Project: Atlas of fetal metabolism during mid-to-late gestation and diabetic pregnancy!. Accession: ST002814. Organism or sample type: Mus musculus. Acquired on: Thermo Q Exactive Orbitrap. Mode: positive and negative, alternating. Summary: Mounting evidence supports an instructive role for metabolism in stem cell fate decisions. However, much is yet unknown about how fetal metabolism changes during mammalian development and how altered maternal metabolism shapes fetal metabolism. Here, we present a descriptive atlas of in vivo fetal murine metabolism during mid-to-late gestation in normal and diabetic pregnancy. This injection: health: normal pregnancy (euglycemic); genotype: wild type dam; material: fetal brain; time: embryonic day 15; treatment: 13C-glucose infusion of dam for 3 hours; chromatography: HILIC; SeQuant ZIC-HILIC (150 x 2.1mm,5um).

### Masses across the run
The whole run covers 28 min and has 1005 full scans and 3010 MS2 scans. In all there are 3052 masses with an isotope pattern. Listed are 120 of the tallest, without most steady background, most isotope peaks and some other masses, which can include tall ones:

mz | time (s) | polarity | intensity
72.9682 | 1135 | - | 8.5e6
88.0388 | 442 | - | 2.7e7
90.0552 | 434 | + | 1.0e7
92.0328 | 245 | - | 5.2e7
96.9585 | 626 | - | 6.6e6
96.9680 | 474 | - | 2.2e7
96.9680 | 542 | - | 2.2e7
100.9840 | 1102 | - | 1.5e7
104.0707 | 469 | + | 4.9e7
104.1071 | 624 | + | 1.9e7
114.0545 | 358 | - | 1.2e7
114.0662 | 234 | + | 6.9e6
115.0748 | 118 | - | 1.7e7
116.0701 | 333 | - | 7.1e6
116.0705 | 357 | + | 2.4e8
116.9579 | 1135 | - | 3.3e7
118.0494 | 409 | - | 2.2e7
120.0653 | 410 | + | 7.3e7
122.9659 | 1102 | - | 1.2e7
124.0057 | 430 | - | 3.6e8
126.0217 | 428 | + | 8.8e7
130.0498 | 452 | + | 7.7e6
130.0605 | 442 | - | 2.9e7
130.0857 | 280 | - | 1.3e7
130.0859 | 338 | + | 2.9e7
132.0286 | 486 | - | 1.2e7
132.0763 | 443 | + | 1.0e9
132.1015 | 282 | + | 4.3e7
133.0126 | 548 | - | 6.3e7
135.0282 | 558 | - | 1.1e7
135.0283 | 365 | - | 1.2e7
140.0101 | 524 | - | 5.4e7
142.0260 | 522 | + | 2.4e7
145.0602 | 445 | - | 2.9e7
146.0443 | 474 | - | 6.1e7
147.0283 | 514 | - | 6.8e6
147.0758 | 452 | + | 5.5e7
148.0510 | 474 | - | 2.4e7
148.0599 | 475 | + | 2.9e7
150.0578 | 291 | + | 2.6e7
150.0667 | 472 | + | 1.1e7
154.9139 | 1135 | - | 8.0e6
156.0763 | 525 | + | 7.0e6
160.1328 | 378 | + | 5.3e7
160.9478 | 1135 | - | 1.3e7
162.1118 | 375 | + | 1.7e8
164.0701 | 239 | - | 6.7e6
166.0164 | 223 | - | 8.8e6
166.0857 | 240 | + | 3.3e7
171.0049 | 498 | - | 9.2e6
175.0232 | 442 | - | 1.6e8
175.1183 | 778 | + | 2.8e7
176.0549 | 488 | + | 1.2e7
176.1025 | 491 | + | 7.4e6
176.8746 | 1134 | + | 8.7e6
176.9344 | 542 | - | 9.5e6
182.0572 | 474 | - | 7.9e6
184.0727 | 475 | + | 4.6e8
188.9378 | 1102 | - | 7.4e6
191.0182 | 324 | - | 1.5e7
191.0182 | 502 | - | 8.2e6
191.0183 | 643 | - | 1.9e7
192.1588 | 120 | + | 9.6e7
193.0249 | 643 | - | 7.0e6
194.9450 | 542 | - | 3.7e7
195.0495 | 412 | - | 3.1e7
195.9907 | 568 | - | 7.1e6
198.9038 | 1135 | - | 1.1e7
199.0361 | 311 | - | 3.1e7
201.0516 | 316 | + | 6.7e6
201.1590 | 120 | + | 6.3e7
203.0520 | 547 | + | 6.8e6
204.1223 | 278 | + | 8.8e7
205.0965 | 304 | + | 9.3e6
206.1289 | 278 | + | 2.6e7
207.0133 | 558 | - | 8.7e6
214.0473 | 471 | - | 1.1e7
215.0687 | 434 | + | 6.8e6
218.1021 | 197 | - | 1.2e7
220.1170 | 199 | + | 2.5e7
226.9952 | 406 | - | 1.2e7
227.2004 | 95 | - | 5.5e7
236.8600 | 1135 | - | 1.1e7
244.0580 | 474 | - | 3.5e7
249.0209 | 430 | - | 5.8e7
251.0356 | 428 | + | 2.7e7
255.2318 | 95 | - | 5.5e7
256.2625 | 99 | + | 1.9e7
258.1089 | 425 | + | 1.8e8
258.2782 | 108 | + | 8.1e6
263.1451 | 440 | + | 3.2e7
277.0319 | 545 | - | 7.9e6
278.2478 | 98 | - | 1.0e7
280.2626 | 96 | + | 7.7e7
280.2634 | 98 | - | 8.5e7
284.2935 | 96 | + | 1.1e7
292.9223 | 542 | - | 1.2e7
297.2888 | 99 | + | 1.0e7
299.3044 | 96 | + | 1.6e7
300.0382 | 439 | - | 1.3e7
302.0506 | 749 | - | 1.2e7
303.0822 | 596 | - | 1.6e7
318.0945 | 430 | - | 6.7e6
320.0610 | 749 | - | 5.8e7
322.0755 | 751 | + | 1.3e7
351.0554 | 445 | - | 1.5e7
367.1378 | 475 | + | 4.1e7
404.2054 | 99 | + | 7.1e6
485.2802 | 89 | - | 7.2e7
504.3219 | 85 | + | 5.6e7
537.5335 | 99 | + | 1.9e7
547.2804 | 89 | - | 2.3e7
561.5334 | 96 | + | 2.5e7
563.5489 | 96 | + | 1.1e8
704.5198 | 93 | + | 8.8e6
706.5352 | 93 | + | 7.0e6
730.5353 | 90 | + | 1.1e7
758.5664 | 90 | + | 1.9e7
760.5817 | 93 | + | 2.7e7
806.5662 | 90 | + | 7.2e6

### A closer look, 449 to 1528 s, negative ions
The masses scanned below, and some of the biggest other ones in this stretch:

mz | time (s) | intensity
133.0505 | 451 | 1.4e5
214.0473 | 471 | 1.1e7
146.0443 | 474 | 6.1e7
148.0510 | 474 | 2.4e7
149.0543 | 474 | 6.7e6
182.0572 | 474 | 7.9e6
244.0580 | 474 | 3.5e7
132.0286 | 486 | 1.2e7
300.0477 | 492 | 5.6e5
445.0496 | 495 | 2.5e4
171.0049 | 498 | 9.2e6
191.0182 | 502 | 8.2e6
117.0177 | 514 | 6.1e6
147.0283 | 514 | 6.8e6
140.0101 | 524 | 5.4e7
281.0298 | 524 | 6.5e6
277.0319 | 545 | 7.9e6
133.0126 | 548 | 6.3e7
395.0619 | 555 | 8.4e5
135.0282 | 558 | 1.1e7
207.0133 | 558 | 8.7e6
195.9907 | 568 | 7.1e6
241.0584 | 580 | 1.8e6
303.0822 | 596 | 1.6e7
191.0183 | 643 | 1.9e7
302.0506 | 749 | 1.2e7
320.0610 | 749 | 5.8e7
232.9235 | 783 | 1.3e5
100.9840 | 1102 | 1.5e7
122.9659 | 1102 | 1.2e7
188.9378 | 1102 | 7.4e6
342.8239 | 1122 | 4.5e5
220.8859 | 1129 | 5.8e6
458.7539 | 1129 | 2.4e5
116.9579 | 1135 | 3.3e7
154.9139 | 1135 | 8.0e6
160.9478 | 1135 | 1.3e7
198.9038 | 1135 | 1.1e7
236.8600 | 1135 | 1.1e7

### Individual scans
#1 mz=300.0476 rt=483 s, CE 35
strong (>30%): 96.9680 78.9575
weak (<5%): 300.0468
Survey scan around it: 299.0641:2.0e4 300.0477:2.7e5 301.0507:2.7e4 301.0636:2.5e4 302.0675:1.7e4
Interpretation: Ion formula probably C8H15NO9P-. Some main peaks are unassigned, so the spectrum may be mixed.

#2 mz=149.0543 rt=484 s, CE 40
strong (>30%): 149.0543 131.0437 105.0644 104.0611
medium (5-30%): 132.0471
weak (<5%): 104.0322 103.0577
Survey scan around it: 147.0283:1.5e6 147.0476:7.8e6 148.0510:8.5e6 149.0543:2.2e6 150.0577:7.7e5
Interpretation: Mass differences fit H2O to 131.0437, CO2 to 105.0644. No formula scored well. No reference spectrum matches.

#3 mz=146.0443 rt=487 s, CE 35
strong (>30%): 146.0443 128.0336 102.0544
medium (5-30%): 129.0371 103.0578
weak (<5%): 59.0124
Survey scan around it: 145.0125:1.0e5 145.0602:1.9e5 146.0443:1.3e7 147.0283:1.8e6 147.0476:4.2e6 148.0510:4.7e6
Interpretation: Mass differences fit H2O to 128.0336, CO2 to 102.0544. No formula scored well. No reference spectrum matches.

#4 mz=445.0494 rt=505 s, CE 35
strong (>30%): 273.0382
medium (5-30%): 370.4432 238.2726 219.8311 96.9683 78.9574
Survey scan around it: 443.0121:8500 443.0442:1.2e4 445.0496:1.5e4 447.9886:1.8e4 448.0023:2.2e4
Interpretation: Candidate ion formulas, none certain: C10H23O15P2-, score 0.48. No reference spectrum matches.

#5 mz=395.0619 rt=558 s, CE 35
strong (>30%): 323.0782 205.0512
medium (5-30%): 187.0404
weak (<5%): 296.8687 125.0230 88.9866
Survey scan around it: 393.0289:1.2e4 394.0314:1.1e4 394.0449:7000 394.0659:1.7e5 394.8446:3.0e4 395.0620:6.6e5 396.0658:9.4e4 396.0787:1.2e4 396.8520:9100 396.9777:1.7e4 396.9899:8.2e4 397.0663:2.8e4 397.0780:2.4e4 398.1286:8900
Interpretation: Candidate ion formulas, none certain: C18H11N4O7-, score 0.32. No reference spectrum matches.

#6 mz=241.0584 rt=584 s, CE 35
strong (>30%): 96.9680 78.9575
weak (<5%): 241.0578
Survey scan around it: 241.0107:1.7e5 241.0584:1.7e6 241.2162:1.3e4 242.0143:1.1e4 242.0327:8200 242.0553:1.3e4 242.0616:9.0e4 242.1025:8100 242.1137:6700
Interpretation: C6H14N2O6P-; most likely C6H15N2O6P as [M-H]-. No structure assigned. Some main peaks are unassigned, so the spectrum may be mixed.

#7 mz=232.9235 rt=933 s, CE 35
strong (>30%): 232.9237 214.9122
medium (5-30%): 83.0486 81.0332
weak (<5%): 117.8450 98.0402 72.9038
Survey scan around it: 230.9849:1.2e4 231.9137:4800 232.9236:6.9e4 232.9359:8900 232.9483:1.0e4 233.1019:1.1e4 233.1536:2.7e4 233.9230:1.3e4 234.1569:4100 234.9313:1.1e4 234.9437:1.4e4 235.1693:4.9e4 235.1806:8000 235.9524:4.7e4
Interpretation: Candidate ion formulas, none certain: C8H3Cl2O2S-, score 0.09. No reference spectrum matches.

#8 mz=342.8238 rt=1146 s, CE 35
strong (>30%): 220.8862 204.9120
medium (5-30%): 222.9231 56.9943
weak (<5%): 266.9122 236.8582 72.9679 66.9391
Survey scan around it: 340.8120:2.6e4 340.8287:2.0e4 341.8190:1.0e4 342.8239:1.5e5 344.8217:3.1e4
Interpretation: Likely inorganic or metal-containing ion.

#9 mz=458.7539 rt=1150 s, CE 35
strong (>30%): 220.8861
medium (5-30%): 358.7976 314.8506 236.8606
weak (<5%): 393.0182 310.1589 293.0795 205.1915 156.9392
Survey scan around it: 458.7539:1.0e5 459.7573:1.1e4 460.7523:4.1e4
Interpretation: Likely inorganic or metal-containing ion.

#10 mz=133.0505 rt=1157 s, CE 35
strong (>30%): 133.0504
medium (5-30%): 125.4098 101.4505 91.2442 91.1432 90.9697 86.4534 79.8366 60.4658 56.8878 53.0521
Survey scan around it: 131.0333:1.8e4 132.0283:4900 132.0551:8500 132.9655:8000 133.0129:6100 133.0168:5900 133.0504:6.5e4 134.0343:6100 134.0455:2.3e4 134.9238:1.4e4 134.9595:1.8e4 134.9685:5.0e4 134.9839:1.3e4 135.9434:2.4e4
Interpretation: The ion is C5H9O4-. This scan alone may not settle the call.

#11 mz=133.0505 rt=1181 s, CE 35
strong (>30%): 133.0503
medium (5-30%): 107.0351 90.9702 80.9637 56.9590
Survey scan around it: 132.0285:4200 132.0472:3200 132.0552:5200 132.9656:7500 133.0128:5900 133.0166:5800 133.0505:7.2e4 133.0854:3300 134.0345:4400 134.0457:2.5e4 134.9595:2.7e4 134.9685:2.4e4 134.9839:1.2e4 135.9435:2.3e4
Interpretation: Ion formula probably C5H9O4-. This scan alone may not settle the call.

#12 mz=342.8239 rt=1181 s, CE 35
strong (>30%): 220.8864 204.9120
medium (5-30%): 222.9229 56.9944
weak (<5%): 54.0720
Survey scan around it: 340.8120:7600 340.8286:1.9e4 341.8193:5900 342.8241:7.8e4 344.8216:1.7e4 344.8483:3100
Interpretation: Likely inorganic or metal-containing ion.

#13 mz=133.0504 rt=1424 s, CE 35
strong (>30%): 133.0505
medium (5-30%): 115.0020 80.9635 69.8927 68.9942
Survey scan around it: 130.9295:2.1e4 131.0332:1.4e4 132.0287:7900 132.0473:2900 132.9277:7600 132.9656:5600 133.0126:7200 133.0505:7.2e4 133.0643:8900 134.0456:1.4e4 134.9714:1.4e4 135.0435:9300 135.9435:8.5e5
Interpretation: Ion formula probably C5H9O4-.

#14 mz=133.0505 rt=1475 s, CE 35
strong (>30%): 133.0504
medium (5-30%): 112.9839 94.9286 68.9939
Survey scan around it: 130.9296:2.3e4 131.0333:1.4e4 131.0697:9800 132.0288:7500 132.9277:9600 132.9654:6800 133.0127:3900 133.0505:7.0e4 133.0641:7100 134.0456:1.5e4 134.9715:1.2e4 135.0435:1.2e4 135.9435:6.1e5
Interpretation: Ion formula probably C5H9O4-.

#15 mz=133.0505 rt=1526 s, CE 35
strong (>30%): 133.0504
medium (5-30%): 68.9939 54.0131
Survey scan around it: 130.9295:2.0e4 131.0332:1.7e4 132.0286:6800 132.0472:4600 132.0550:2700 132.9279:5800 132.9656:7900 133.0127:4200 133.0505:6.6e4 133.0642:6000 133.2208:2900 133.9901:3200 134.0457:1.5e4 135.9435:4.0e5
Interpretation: The ion is C5H9O4-. This scan alone may not settle the call.

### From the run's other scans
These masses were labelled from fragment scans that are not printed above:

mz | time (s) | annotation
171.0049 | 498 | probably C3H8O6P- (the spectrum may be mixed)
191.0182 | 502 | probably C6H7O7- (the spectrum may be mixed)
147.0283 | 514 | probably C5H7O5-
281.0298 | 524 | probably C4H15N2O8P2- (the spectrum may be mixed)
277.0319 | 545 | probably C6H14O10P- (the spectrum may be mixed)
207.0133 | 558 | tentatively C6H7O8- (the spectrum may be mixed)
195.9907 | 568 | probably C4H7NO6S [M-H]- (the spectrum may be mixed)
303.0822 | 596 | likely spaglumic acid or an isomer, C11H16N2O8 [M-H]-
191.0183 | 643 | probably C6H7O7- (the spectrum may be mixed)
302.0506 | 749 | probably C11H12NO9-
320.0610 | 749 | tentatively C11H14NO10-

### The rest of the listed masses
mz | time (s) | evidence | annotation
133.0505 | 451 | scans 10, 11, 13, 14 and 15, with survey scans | probably an isotope peak of 131.0446, and not the ion that its scan alone suggests
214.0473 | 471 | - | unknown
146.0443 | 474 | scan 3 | unknown
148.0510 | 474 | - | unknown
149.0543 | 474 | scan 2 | unknown
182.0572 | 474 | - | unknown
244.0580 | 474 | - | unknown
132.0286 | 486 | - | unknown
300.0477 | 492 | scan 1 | tentatively C8H15NO9P- (the spectrum may be mixed)
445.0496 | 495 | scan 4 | unknown
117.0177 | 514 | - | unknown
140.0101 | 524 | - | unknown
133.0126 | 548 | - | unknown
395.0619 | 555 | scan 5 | unknown
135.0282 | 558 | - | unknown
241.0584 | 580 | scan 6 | probably C6H15N2O6P [M-H]- (the spectrum may be mixed)
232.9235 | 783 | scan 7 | unknown
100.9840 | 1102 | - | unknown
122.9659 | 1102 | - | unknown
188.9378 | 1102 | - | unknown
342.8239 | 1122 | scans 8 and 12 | probably an inorganic or metal-containing ion
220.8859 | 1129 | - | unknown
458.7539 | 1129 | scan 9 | probably an inorganic or metal-containing ion
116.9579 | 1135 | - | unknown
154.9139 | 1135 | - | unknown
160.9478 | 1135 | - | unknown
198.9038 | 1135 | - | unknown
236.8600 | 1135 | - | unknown